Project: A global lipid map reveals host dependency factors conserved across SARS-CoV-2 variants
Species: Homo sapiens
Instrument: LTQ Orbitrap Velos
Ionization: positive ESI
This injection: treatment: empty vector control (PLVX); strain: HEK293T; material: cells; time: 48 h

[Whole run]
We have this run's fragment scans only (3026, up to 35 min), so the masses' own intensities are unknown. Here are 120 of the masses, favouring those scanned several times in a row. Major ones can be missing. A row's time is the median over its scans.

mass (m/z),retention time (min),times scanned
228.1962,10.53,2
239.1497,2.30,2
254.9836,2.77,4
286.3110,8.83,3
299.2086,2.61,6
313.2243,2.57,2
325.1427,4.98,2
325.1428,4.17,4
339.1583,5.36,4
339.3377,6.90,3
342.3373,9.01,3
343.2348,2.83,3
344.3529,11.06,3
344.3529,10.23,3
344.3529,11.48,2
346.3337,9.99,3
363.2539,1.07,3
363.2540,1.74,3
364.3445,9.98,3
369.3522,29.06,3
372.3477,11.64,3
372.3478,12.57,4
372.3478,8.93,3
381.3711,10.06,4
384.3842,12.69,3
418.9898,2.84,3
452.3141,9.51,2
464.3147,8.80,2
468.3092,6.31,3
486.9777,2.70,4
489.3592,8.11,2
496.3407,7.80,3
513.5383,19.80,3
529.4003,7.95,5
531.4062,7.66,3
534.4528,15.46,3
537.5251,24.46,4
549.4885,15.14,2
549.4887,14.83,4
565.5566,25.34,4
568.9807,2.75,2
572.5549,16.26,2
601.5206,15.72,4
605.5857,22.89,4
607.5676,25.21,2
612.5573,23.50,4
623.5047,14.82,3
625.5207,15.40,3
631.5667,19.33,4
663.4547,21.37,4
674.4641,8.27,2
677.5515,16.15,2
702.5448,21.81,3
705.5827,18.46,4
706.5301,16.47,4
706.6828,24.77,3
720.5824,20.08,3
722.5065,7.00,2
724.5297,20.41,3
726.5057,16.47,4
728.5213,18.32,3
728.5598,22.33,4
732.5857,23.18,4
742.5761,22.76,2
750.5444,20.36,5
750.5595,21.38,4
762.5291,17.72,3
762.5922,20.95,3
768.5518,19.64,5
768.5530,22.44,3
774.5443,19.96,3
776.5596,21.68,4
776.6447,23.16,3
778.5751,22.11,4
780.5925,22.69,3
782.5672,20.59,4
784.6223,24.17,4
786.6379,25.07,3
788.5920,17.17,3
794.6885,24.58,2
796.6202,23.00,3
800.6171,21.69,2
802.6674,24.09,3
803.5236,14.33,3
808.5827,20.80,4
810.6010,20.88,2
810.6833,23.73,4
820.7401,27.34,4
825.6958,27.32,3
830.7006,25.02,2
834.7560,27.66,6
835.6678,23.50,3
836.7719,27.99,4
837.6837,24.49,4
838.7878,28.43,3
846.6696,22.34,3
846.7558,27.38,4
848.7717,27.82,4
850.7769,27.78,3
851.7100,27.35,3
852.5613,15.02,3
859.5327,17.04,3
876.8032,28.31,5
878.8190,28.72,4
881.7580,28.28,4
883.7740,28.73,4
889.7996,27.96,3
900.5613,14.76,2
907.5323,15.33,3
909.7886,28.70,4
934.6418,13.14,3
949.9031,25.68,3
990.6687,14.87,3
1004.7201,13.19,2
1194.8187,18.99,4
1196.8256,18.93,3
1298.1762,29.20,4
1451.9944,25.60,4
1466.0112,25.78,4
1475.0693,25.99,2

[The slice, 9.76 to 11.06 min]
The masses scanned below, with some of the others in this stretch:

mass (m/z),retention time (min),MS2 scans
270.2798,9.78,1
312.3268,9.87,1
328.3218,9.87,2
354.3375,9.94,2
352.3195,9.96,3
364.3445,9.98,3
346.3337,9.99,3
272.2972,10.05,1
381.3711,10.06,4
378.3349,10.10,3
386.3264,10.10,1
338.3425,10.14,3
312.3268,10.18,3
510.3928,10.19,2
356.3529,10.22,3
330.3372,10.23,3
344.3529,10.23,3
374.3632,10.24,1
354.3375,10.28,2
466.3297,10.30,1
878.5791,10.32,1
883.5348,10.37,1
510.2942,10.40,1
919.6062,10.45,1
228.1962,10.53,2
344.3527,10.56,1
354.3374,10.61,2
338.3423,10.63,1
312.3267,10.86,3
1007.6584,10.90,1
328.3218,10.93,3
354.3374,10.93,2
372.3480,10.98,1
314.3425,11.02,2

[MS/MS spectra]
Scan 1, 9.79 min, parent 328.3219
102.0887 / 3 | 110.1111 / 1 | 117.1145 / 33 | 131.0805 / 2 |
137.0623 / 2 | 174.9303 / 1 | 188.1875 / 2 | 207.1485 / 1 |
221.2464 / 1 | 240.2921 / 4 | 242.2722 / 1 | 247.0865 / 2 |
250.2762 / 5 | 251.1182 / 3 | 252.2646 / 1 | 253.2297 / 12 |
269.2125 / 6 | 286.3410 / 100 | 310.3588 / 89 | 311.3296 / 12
Ion formula probably C20H42NO2+. A better scan would help confirm this. Much of the strong signal is not assigned to this ion.

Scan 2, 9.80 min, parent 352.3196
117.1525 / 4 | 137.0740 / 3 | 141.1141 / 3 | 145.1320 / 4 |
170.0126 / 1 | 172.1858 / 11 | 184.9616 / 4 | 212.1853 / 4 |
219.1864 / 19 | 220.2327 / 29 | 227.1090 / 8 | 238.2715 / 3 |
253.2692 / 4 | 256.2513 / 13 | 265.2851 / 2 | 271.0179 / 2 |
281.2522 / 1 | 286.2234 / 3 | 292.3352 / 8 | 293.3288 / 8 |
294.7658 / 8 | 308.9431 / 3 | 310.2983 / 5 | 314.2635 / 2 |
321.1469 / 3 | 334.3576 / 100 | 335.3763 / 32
Ion formula probably C20H43NNaO2+. Another ion of the same compound would help confirm this. Much of the strong signal is not assigned to this ion.

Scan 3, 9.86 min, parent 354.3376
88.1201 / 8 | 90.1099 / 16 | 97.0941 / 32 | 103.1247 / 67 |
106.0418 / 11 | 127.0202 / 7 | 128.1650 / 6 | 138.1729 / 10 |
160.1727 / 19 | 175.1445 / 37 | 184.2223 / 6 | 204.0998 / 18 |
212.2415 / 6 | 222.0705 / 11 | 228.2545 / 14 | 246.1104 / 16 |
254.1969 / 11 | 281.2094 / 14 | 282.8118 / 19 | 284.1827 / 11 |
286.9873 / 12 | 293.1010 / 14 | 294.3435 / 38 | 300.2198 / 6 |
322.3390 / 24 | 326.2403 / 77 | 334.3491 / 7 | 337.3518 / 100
Ion formula probably C22H44NO2+. A better scan would help confirm this. Much of the strong signal is not assigned to this ion.

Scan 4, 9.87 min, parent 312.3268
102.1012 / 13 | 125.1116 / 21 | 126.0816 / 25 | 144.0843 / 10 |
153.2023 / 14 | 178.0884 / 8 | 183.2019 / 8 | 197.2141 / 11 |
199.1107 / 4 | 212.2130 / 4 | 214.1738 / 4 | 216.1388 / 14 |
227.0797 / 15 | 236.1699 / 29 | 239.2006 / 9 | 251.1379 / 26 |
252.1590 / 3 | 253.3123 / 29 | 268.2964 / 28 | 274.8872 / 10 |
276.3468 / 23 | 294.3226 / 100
Ion formula probably C20H42NO+. A better scan would help confirm this. Much of the strong signal is not assigned to this ion.

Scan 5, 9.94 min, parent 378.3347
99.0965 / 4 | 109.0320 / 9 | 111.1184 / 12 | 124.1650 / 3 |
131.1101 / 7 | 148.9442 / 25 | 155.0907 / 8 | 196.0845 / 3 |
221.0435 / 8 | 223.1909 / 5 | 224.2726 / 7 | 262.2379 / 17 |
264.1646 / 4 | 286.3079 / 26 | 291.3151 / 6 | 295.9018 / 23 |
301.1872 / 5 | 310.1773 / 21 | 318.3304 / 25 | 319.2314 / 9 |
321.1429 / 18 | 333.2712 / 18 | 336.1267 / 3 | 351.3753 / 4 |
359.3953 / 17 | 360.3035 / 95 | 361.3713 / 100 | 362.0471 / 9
Ion formula probably C22H45NNaO2+. Another ion of the same compound would help confirm this. Much of the strong signal is not assigned to this ion.

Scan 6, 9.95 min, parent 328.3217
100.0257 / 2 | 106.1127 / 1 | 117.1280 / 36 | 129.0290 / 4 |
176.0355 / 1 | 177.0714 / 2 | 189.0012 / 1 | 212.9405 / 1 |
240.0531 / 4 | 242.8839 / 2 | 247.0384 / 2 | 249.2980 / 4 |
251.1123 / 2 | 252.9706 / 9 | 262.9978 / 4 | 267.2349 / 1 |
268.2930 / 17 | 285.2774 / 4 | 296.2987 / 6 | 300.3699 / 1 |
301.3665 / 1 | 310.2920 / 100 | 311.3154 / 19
Ion formula probably C20H42NO2+. Much of the strong signal is not assigned to this ion.

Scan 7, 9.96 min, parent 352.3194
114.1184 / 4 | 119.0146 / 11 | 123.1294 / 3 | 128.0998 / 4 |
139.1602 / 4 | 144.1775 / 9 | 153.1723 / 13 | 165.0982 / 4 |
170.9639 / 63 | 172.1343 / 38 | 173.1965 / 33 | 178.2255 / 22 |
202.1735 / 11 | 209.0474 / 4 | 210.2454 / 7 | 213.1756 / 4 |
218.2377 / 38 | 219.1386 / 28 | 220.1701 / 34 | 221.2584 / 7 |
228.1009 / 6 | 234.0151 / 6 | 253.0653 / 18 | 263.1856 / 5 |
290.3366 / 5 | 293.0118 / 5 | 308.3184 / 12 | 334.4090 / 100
Ion formula probably C20H43NNaO2+. Another ion of the same compound would help confirm this. Much of the strong signal is not assigned to this ion.

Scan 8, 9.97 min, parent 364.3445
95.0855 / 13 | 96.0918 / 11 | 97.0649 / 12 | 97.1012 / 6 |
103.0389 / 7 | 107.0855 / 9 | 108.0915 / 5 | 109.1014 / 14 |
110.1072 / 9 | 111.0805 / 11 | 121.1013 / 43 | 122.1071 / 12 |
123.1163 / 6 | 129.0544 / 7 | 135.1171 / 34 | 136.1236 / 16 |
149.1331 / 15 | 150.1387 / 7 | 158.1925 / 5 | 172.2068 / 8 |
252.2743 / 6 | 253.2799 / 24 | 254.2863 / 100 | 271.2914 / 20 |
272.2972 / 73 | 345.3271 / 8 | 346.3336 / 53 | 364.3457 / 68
Losses from the precursor: H2O to 346.3336. Fragments with one fitting formula: 172.2068 C11H26N+, 149.1331 C11H17+, 135.1171 C10H15+, 121.1013 C9H13+, 111.0805 C7H11O+, 109.1014 C8H13+, 107.0855 C8H11+, 103.0389 C4H7O3+, 97.1012 C7H13+, 97.0649 C6H9O+, 95.0855 C7H11+.

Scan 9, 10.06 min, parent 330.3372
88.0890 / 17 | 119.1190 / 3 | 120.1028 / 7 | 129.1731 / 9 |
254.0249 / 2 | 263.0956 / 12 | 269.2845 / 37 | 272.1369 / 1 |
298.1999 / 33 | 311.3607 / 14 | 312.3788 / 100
Ion formula probably C20H44NO2+. Much of the strong signal is not assigned to this ion.

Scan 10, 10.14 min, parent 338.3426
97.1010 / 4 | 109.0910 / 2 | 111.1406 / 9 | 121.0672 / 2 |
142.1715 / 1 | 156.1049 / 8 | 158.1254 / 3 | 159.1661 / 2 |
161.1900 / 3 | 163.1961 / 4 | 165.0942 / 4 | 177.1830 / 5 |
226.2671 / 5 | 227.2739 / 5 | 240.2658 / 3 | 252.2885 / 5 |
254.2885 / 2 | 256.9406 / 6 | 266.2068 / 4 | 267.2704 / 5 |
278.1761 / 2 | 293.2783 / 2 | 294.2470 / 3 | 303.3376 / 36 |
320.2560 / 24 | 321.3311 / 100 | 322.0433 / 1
Ion formula probably C22H44NO+. A better scan would help confirm this. Much of the strong signal is not assigned to this ion.

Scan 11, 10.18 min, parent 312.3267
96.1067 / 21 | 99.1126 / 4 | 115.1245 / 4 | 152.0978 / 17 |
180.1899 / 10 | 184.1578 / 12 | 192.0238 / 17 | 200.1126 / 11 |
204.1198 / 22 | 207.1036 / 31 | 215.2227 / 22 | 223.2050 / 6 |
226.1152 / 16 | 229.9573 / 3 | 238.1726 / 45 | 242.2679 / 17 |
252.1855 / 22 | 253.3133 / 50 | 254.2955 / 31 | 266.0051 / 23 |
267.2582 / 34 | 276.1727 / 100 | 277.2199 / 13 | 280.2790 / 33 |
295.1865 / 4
Ion formula probably C20H42NO+. A better scan would help confirm this. Much of the strong signal is not assigned to this ion.

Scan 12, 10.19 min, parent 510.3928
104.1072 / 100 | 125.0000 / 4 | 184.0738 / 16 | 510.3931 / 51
Probably LPC O-18:0, C26H56NO6P, as [M+H]+.
Annotated peaks:
  104.1072 C5H14NO+
  184.0738 C5H15NO4P+
  510.3931 precursor

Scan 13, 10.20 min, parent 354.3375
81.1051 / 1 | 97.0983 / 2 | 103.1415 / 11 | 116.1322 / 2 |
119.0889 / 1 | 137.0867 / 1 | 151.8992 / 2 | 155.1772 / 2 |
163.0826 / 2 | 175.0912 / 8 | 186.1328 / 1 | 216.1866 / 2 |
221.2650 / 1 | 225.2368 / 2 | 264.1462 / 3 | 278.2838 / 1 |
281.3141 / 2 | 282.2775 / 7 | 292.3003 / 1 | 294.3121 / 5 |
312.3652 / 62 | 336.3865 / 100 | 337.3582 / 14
Ion formula probably C22H44NO2+. A better scan would help confirm this. Much of the strong signal is not assigned to this ion.

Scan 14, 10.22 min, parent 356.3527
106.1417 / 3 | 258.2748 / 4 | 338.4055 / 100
The ion is C22H46NO2+. Much of the strong signal is not assigned to this ion.

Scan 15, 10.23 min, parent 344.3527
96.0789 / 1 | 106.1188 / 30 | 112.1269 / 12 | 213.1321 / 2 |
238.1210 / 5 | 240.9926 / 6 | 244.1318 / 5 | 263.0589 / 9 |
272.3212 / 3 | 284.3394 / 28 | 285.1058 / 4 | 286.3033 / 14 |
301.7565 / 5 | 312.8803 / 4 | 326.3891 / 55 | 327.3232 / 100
The ion is C21H46NO2+. A better scan would help confirm this. Much of the strong signal is not assigned to this ion.

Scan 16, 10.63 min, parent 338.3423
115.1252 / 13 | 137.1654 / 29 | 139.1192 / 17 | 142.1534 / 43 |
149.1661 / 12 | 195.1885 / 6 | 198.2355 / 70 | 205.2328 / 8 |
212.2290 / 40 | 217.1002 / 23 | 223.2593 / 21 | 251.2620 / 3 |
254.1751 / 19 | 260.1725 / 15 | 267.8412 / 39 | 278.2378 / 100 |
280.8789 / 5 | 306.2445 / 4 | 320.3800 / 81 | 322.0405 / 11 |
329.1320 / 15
Ion formula probably C22H44NO+. A better scan would help confirm this. Much of the strong signal is not assigned to this ion.

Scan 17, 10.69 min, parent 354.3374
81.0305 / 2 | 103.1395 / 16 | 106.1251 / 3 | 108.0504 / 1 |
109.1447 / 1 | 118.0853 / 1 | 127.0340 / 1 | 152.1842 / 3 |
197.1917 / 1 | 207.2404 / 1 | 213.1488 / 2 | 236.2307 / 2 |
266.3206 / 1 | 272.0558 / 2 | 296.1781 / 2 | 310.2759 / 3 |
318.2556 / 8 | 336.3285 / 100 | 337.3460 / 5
The ion is C22H44NO2+.

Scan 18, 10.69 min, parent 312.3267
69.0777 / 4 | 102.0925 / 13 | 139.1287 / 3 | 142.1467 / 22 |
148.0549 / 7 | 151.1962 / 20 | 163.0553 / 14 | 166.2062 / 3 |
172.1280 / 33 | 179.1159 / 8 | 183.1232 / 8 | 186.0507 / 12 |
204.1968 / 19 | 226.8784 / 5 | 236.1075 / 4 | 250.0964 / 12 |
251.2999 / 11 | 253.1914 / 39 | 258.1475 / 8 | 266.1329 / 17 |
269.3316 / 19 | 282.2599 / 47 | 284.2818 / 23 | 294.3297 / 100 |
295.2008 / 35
Ion formula probably C20H42NO+. A better scan would help confirm this. Much of the strong signal is not assigned to this ion.

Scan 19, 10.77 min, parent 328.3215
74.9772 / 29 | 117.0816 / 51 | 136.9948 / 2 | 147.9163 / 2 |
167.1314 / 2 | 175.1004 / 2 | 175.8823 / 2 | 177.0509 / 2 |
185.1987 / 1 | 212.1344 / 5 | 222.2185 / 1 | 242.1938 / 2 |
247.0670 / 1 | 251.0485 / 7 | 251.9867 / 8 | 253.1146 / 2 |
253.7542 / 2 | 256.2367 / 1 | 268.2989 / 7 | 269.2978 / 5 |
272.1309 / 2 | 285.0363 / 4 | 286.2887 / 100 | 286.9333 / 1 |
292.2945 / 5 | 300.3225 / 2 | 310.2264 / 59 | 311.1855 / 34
The ion is C20H42NO2+. Much of the strong signal is not assigned to this ion.

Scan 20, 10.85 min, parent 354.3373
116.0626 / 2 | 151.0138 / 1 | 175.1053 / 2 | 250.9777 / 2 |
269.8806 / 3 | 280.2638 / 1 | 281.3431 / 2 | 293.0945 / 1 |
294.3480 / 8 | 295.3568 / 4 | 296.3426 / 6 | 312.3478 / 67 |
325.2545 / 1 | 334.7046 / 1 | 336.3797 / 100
Ion formula probably C22H44NO2+. A better scan would help confirm this. Much of the strong signal is not assigned to this ion.

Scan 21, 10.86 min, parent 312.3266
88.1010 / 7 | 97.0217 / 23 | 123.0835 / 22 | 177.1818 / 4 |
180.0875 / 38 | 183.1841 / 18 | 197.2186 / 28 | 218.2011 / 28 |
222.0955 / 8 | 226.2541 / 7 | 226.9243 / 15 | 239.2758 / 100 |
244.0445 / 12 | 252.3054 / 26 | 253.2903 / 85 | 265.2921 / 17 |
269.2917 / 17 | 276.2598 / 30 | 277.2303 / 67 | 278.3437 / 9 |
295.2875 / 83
Ion formula probably C20H42NO+. Much of the strong signal is not assigned to this ion.

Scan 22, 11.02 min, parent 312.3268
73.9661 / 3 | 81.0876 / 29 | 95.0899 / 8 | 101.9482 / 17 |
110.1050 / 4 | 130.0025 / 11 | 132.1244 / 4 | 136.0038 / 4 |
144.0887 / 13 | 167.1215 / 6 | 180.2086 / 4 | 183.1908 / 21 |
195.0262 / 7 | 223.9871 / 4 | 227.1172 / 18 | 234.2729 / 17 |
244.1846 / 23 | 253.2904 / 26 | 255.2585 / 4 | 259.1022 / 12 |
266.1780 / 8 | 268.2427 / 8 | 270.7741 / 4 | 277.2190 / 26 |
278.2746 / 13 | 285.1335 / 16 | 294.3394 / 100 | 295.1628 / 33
The ion is C20H42NO+. A better scan would help confirm this. Much of the strong signal is not assigned to this ion.

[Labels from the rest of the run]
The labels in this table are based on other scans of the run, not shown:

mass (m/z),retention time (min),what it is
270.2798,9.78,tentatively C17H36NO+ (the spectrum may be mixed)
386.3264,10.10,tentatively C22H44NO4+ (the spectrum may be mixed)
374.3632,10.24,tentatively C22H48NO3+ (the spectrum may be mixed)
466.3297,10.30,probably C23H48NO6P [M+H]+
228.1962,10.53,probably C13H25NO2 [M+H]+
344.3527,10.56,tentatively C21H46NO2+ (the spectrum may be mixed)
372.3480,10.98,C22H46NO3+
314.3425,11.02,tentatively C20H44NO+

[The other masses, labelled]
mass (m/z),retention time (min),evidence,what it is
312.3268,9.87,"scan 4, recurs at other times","tentatively C20H42NO+ (the spectrum may be mixed) (perhaps background, or a peak's tail)"
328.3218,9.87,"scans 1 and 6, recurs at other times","tentatively C20H42NO2+ (the spectrum may be mixed) (perhaps background, or a peak's tail)"
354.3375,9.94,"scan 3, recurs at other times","tentatively C22H44NO2+ (the spectrum may be mixed) (perhaps background, or a peak's tail)"
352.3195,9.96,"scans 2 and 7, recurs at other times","tentatively C20H43NNaO2+ (the spectrum may be mixed) (perhaps background, or a peak's tail)"
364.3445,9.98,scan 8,unknown
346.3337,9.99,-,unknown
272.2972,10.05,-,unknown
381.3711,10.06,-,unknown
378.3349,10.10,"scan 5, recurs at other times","tentatively C22H45NNaO2+ (the spectrum may be mixed) (perhaps background, or a peak's tail)"
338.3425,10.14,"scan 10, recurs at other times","tentatively C22H44NO+ (the spectrum may be mixed) (perhaps background, or a peak's tail)"
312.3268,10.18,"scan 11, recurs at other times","tentatively C20H42NO+ (the spectrum may be mixed) (perhaps background, or a peak's tail)"
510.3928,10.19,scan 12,"likely LPC O-18:0, C26H56NO6P [M+H]+"
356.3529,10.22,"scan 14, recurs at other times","probably C22H46NO2+ (the spectrum may be mixed) (perhaps background, or a peak's tail)"
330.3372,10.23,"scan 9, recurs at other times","tentatively C20H44NO2+ (the spectrum may be mixed) (perhaps background, or a peak's tail)"
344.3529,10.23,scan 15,probably C21H46NO2+ (the spectrum may be mixed)
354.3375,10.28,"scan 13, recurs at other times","tentatively C22H44NO2+ (the spectrum may be mixed) (perhaps background, or a peak's tail)"
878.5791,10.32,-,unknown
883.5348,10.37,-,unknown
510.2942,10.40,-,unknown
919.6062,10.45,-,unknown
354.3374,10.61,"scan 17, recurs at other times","probably C22H44NO2+ (perhaps background, or a peak's tail)"
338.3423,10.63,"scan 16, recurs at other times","tentatively C22H44NO+ (the spectrum may be mixed) (perhaps background, or a peak's tail)"
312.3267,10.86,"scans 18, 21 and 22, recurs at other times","tentatively C20H42NO+ (the spectrum may be mixed) (perhaps background, or a peak's tail)"
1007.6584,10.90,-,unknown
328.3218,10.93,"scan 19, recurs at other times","probably C20H42NO2+ (the spectrum may be mixed) (perhaps background, or a peak's tail)"
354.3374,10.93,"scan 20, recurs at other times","tentatively C22H44NO2+ (the spectrum may be mixed) (perhaps background, or a peak's tail)"